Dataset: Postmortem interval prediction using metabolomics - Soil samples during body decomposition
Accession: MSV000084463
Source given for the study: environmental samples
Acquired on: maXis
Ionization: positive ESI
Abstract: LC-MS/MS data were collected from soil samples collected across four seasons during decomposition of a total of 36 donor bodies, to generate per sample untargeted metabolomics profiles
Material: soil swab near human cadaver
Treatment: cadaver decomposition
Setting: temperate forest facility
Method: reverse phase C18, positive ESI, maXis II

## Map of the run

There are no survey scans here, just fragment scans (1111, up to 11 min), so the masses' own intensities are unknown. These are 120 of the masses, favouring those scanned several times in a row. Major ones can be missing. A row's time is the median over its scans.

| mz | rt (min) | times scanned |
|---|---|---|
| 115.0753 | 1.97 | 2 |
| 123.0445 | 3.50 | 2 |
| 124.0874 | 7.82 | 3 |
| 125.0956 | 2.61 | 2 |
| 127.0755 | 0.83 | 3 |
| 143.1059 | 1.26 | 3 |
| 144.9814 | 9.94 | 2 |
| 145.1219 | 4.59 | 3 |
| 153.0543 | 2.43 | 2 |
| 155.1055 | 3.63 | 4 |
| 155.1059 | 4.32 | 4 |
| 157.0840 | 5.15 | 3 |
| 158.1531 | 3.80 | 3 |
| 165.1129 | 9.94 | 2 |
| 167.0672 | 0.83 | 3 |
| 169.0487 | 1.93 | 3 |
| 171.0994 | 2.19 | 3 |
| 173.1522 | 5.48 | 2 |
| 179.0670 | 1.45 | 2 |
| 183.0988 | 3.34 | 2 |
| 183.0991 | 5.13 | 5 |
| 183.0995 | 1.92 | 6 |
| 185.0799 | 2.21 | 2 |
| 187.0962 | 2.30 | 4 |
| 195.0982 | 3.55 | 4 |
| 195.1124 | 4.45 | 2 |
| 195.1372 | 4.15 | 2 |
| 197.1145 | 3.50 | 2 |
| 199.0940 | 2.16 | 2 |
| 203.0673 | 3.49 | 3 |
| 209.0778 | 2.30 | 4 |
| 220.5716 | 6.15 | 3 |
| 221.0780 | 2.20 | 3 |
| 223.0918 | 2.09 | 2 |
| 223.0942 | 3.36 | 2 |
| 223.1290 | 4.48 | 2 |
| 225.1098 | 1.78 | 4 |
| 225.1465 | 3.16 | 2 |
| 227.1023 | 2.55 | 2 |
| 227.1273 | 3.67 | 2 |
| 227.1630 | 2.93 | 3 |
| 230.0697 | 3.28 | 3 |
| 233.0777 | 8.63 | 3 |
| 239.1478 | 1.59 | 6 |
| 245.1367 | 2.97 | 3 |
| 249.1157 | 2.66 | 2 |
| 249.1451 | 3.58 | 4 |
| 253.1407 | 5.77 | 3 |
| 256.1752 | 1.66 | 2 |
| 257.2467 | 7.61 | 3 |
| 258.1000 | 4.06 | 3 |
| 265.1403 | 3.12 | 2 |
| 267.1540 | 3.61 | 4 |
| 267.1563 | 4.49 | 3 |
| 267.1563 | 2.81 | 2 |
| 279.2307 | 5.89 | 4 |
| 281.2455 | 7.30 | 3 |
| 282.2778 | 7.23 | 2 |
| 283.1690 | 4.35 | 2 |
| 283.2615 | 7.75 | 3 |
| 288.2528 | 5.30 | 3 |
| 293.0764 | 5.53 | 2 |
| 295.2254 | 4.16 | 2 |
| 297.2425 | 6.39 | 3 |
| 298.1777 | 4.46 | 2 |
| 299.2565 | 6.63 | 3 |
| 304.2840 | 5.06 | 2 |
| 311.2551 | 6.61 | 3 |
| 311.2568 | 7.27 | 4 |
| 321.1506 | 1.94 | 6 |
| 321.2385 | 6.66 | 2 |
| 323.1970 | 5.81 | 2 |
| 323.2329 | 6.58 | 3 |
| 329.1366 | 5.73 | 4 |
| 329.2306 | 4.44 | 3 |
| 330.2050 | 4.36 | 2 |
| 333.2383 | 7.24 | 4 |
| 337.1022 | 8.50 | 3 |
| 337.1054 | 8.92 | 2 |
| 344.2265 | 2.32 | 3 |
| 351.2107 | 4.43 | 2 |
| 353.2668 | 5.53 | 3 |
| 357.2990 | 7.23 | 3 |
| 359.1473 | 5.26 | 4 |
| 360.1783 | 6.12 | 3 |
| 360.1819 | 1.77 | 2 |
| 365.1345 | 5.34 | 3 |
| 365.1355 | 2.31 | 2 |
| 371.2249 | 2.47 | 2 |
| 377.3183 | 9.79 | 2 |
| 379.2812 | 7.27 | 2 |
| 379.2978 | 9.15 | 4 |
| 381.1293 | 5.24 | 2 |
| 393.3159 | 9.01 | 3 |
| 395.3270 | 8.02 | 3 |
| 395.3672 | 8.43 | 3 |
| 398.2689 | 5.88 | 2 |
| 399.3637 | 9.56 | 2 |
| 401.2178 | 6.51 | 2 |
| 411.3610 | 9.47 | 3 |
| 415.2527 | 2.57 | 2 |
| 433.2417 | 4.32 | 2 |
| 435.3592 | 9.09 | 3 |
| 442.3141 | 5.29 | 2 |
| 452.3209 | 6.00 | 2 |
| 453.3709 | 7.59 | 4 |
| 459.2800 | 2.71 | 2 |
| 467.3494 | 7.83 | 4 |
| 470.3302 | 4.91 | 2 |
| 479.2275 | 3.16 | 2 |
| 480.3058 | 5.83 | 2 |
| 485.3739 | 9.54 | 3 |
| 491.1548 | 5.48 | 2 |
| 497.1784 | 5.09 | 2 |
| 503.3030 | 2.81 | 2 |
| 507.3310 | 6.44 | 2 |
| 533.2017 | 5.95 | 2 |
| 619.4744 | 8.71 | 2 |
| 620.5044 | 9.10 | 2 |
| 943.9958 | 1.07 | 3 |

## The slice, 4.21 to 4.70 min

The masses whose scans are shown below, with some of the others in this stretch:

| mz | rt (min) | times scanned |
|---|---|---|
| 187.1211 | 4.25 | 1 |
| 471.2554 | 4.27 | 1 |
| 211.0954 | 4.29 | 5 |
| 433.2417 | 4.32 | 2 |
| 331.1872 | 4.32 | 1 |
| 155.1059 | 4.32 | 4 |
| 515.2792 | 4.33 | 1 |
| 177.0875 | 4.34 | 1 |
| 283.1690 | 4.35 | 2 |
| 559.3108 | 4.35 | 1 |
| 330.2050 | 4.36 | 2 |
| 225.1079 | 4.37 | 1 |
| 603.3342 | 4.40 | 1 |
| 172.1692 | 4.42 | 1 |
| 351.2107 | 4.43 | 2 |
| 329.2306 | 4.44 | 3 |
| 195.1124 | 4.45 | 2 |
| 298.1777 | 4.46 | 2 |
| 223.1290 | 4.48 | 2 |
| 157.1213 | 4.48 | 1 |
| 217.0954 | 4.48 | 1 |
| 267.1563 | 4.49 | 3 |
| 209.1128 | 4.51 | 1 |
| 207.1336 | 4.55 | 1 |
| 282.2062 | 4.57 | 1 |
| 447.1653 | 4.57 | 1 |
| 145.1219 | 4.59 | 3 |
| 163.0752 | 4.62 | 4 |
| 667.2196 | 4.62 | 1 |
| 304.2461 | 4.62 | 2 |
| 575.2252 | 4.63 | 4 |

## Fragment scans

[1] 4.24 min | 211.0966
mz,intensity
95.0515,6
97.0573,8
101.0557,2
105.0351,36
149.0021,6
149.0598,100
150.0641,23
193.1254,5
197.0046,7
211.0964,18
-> [M+H]+ of C11H14O4, probably 2-(2-Hydroxyethoxy)ethyl benzoate, O=C(OCCOCCO)c1ccccc1. A better scan would help confirm this. Confidence 0.77.
Assigned peaks: m/z 105.0351 C7H5O+ benzoyl; m/z 149.0598 C9H9O2+ (*CCOC(=O)c1ccccc1); m/z 211.0964 C11H15O4+ (precursor)
Ranked candidates for C11H14O4 [M+H]+: 0.77 2-(2-Hydroxyethoxy)ethyl benzoate, O=C(OCCOCCO)c1ccccc1; 0.23 none of these

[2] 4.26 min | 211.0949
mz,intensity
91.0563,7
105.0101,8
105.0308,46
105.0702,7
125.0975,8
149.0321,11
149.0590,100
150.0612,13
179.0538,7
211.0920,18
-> [M+H]+ of C11H14O4, probably 2-(2-Hydroxyethoxy)ethyl benzoate, O=C(OCCOCCO)c1ccccc1. A better scan would help confirm this. Confidence 0.77.
Assigned peaks: m/z 105.0702 C8H9+; m/z 125.0975 C8H13O+ (C3H2O3 lost); m/z 149.0590 C9H9O2+ (*CCOC(=O)c1ccccc1)
Ranked candidates for C11H14O4 [M+H]+: 0.77 2-(2-Hydroxyethoxy)ethyl benzoate, O=C(OCCOCCO)c1ccccc1; 0.23 none of these

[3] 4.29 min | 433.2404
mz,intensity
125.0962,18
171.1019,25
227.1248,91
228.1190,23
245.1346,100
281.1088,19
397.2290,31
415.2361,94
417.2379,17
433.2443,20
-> Tentative composition C21H37O9+. A better scan would help confirm this. Some main peaks are unassigned, so the spectrum may be mixed.

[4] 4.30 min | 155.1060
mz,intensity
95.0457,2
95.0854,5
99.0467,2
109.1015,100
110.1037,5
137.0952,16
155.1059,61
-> Likely formula C9H14O2 ([M+H]+, ion C9H15O2+). Confidence 0.98.
Assigned peaks: m/z 95.0854 C7H11+ (C2H4O2 lost); m/z 109.1015 C8H13+ (CH2O2 lost); m/z 137.0952 C9H13O+ (H2O lost); m/z 155.1059 C9H15O2+ (precursor)
Ranked candidates for C9H14O2 [M+H]+: 0.43 2-nonen-4-olide, CCCCCC1C=CC(=O)O1; 0.05 2-butan-2-yl-2,3-dihydropyran-6-one, CCC(C)C1CC=CC(=O)O1; 0.03 2-butyl-3-methyl-2H-furan-5-one, CCCCC1OC(=O)C=C1C; 0.49 none of these

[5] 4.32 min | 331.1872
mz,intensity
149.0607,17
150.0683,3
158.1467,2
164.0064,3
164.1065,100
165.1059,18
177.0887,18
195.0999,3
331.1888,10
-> Tentative composition C18H28NaO4+. A better scan would help confirm this. Some main peaks are unassigned, so the spectrum may be mixed.

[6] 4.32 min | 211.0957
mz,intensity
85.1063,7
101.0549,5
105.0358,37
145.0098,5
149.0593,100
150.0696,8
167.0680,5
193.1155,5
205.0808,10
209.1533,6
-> [M+H]+ of C11H14O4, probably 2-(2-Hydroxyethoxy)ethyl benzoate, O=C(OCCOCCO)c1ccccc1. A better scan would help confirm this. Confidence 0.77.
Assigned peaks: m/z 149.0593 C9H9O2+ (*CCOC(=O)c1ccccc1)
Ranked candidates for C11H14O4 [M+H]+: 0.77 2-(2-Hydroxyethoxy)ethyl benzoate, O=C(OCCOCCO)c1ccccc1; 0.23 none of these

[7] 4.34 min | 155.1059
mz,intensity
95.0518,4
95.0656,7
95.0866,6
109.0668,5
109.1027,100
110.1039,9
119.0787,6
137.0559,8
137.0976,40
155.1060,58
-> Likely formula C9H14O2 ([M+H]+, ion C9H15O2+). A better scan would help confirm this. Confidence 0.91.
Assigned peaks: m/z 95.0866 C7H11+ (C2H4O2 lost); m/z 109.1027 C8H13+ (CH2O2 lost); m/z 137.0976 C9H13O+ (H2O lost); m/z 155.1060 C9H15O2+ (precursor)
Ranked candidates for C9H14O2 [M+H]+: 0.34 4-methyl-2-propan-2-yl-2,3-dihydropyran-6-one, CC1=CC(=O)OC(C(C)C)C1; 0.14 2-nonen-4-olide, CCCCCC1C=CC(=O)O1; 0.03 2-butan-2-yl-2,3-dihydropyran-6-one, CCC(C)C1CC=CC(=O)O1; 0.03 2-butyl-3-methyl-2H-furan-5-one, CCCCC1OC(=O)C=C1C; 0.03 2-(3-methylcyclohexen-1-yl)acetic acid, CC1C=C(CC(=O)O)CCC1; 0.43 none of these

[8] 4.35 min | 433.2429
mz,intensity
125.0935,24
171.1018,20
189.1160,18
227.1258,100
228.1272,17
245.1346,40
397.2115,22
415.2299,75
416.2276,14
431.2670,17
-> Tentative composition C21H37O9+.
Assigned peaks: m/z 171.1018 C9H15O3+; m/z 227.1258 C12H19O4+; m/z 415.2299 C21H35O8+ (H2O lost)

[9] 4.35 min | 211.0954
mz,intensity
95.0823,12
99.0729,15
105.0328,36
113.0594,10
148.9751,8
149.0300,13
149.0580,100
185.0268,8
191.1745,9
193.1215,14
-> [M+H]+ of C11H14O4, probably 2-(2-Hydroxyethoxy)ethyl benzoate, O=C(OCCOCCO)c1ccccc1. A better scan would help confirm this. Confidence 0.77.
Assigned peaks: m/z 105.0328 C7H5O+ benzoyl; m/z 113.0594 C6H9O2+ (C5H6O2 lost); m/z 149.0580 C9H9O2+ (*CCOC(=O)c1ccccc1)
Ranked candidates for C11H14O4 [M+H]+: 0.77 2-(2-Hydroxyethoxy)ethyl benzoate, O=C(OCCOCCO)c1ccccc1; 0.23 none of these

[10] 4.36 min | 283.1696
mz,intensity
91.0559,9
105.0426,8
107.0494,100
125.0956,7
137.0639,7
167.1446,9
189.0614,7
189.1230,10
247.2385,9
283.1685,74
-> The ion is C19H23O2+. A better scan would help confirm this. Confidence 0.98.
Assigned peaks: m/z 91.0559 C7H7+; m/z 107.0494 C7H7O+; m/z 125.0956 C8H13O+; m/z 167.1446 C11H19O+; m/z 283.1685 C19H23O2+ (precursor)

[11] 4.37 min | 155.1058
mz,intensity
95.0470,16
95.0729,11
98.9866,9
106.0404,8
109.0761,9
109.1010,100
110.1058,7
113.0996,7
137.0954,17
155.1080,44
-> Likely formula C9H14O2 ([M+H]+, ion C9H15O2+). A better scan would help confirm this. Confidence 0.91.
Assigned peaks: m/z 109.1010 C8H13+ (CH2O2 lost); m/z 137.0954 C9H13O+ (H2O lost); m/z 155.1080 C9H15O2+ (precursor)
Ranked candidates for C9H14O2 [M+H]+: 0.34 4-methyl-2-propan-2-yl-2,3-dihydropyran-6-one, CC1=CC(=O)OC(C(C)C)C1; 0.14 2-nonen-4-olide, CCCCCC1C=CC(=O)O1; 0.03 2-butan-2-yl-2,3-dihydropyran-6-one, CCC(C)C1CC=CC(=O)O1; 0.03 2-butyl-3-methyl-2H-furan-5-one, CCCCC1OC(=O)C=C1C; 0.03 2-(3-methylcyclohexen-1-yl)acetic acid, CC1C=C(CC(=O)O)CCC1; 0.43 none of these

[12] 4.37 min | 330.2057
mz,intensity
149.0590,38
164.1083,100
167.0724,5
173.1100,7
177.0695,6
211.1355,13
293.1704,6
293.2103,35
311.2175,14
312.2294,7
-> Tentative composition C20H28NO3+. Confidence 0.57.
Assigned peaks: m/z 149.0590 C9H9O2+; m/z 164.1083 C10H14NO+; m/z 177.0695 C14H9+

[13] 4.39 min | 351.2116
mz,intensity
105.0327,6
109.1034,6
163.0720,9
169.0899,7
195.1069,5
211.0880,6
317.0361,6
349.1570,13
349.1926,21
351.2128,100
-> The ion is C18H32NaO5+. Another ion of the same compound would help confirm this.

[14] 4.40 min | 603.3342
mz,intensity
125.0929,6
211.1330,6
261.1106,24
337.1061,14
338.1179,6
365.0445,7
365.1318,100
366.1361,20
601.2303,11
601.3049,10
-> Tentative composition C30H51O12+. This spectrum alone may not be enough to confirm it. Some main peaks are unassigned, so the spectrum may be mixed.

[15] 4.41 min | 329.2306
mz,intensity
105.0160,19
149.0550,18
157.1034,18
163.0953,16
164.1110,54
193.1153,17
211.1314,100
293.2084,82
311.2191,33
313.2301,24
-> Tentative composition C18H33O5+.

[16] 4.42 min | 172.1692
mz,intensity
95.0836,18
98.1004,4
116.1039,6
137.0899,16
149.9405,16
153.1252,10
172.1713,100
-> Tentative composition C10H22NO+. A better scan would help confirm this.

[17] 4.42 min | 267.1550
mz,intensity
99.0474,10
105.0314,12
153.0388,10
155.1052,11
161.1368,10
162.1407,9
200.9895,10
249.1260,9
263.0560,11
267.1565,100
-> Tentative composition C15H23O4+. A better scan would help confirm this.

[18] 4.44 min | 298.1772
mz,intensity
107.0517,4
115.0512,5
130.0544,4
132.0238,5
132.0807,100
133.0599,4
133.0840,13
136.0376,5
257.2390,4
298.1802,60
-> Ranked ion formulas (unconfirmed): C11H28N3O4S+, score 0.60. The first would be C11H27N3O4S as [M+H]+. Assuming C11H28N3O4S+: fragment formulas: 136.0376 C7H6NO2+, 133.0599 C4H9N2O3+, 132.0807 C9H10N+, 115.0512 C4H7N2O2+. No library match.

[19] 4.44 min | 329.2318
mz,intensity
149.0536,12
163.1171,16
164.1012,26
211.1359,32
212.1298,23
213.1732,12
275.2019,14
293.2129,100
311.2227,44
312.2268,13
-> Tentative composition C18H33O5+.

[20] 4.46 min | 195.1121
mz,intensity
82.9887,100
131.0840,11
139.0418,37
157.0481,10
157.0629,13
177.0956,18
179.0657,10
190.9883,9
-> Likely formula C8H19O3P ([M+H]+, ion C8H20O3P+). A better scan would help confirm this. Confidence 0.79.
Assigned peaks: m/z 82.9887 H4O3P+
Ranked candidates for C8H19O3P [M+H]+: 0.10 dibutyl hydrogen phosphite, CCCCOP(O)OCCCC; 0.90 none of these

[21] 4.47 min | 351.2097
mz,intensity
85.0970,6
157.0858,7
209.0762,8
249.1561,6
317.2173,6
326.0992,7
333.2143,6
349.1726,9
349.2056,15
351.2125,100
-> Tentative composition C18H32NaO5+. Another ion of the same compound would help confirm this.

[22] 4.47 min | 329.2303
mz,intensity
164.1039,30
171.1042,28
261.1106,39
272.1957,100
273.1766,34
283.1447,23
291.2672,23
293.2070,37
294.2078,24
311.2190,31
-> Tentative composition C18H33O5+. A better scan would help confirm this.

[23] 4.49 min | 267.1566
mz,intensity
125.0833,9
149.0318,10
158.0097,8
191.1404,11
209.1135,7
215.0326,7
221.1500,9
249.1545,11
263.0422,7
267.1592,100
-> Tentative composition C15H23O4+. A better scan would help confirm this.

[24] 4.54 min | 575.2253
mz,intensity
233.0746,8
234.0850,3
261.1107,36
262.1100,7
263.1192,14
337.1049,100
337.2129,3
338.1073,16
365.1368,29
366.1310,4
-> Likely formula C31H36O9 ([M+Na]+, ion C31H36NaO9+). A better scan would help confirm this. Confidence 0.74.

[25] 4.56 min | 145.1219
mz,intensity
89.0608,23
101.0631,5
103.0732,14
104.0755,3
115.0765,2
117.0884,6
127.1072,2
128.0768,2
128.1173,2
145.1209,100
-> The ion is C8H17O2+. A better scan would help confirm this.

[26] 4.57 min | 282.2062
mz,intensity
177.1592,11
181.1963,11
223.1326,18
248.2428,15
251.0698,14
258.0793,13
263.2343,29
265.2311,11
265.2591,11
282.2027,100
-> Neutral losses: C3H9N to 223.1326. No confident formula. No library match.

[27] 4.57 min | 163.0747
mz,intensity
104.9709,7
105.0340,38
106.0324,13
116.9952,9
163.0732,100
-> Likely formula C10H10O2 ([M+H]+, ion C10H11O2+). Confidence 0.78.
Assigned peaks: m/z 105.0340 C7H5O+ (C3H6O lost)
Ranked candidates for C10H10O2 [M+H]+: 0.25 Benzoylacetone, CC(=O)CC(=O)c1ccccc1; 0.13 Allyl benzoate, C=CCOC(=O)c1ccccc1; 0.10 [6-(2-methoxyethenyl)cyclohexa-2,4-dien-1-ylidene]methanone, COC=CC1C=CC=CC1=C=O; 0.52 none of these

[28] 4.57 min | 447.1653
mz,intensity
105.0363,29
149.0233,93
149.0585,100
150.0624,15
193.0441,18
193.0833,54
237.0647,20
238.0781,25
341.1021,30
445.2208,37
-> Likely formula C23H26O9 ([M+H]+, ion C23H27O9+). A better scan would help confirm this. Confidence 0.88.
Assigned peaks: m/z 149.0233 C8H5O3+; m/z 149.0585 C9H9O2+; m/z 341.1021 C19H17O6+
Ranked candidates for C23H26O9 [M+H]+: 0.20 O=C(OCCOCCOC(=O)c1ccccc1C(=O)OCCOCCO)c1ccccc1 (in silico); 0.80 none of these

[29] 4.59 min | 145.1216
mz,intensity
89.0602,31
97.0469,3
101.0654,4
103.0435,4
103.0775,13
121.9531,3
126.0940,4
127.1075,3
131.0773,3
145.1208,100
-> Likely formula C8H16O2 ([M+H]+, ion C8H17O2+). Confidence 0.83.
Ranked candidates for C8H16O2 [M+H]+: 0.39 octanoate, CCCCCCCC(=O)O; 0.19 Methyl heptanoate, CCCCCCC(=O)OC; 0.03 Butyl butyrate, CCCCOC(=O)CCC; 0.39 none of these

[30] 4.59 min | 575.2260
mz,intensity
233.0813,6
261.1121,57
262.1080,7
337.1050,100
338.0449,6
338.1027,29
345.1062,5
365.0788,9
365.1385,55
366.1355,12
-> Likely formula C31H36O9 ([M+Na]+, ion C31H36NaO9+). Confidence 0.76.
Assigned peaks: m/z 233.0813 C13H13O4+; m/z 345.1062 C20H18NaO4+

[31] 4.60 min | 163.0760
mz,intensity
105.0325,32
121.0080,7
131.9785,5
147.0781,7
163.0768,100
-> The ion is C10H11O2+. A better scan would help confirm this. Confidence 0.97.
Assigned peaks: m/z 105.0325 C7H5O+ (C3H6O lost); m/z 163.0768 C10H11O2+ (precursor)
Ranked candidates for C10H10O2 [M+H]+: 0.22 Benzoylacetone, CC(=O)CC(=O)c1ccccc1; 0.10 Allyl benzoate, C=CCOC(=O)c1ccccc1; 0.68 none of these

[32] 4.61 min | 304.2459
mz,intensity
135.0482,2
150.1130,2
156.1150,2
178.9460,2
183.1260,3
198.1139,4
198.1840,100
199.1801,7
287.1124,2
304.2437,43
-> Likely formula C16H33NO4 ([M+H]+, ion C16H34NO4+). A better scan would help confirm this. Confidence 0.90.
Assigned peaks: m/z 198.1840 C12H24NO+
Ranked candidates for C16H33NO4 [M+H]+: 0.21 CCCCCCCCCC(=O)NCCOCCOCCO (in silico); 0.79 none of these

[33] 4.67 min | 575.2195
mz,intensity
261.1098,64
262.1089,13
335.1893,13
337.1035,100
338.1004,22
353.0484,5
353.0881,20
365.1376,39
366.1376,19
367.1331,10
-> Likely formula C31H36O9 ([M+Na]+, ion C31H36NaO9+). A better scan would help confirm this. Confidence 0.74.

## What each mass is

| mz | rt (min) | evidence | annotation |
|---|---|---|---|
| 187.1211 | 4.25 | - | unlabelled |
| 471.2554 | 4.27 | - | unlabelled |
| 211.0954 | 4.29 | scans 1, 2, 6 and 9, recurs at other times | likely 2-(2-Hydroxyethoxy)ethyl benzoate, C11H14O4 [M+H]+, usually a lab contaminant (perhaps background, or a peak's tail) |
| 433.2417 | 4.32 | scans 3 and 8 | tentatively C21H37O9+ (the spectrum may be mixed) |
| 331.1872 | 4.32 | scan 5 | tentatively C18H28NaO4+ (the spectrum may be mixed) |
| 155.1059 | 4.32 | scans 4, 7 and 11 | probably C9H14O2 [M+H]+ |
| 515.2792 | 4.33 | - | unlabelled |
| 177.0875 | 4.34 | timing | probably [M+Na]+ of the molecule that gives 155.1059 (C9H14O2) |
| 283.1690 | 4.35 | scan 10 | probably C19H23O2+ |
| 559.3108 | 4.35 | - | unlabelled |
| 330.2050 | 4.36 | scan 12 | tentatively C20H28NO3+ |
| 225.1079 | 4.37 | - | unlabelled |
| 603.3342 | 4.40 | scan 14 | tentatively C30H51O12+ (the spectrum may be mixed) |
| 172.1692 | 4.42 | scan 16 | tentatively C10H22NO+ |
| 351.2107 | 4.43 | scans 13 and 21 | probably C18H32NaO5+ |
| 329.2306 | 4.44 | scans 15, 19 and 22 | tentatively C18H33O5+ |
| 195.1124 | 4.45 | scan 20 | probably C8H19O3P [M+H]+ |
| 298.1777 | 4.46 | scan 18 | unlabelled |
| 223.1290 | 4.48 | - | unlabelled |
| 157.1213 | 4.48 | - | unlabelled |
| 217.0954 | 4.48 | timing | probably [M+Na]+ of the molecule that gives 195.1124 (C8H19O3P) |
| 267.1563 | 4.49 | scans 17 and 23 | tentatively C15H23O4+ |
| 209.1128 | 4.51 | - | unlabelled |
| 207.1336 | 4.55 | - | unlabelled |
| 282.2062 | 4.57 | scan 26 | unlabelled |
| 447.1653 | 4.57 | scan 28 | probably C23H26O9 [M+H]+ |
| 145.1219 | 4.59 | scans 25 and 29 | probably C8H16O2 [M+H]+ |
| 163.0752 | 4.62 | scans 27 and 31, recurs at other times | probably C10H10O2 [M+H]+ (perhaps background, or a peak's tail) |
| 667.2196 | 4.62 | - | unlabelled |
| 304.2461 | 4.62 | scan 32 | probably C16H33NO4 [M+H]+, in a PEG-type series, so probably a contaminant |
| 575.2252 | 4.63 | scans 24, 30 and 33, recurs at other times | probably C31H36O9 [M+Na]+ (perhaps background, or a peak's tail) |

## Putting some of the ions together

- At 4.32 min, 2 masses probably come from one molecule, C9H14O2: 155.1059 [M+H]+ and 177.0875 [M+Na]+.
- At 4.45 min, 2 masses probably come from one molecule, C8H19O3P: 195.1124 [M+H]+ and 217.0954 [M+Na]+.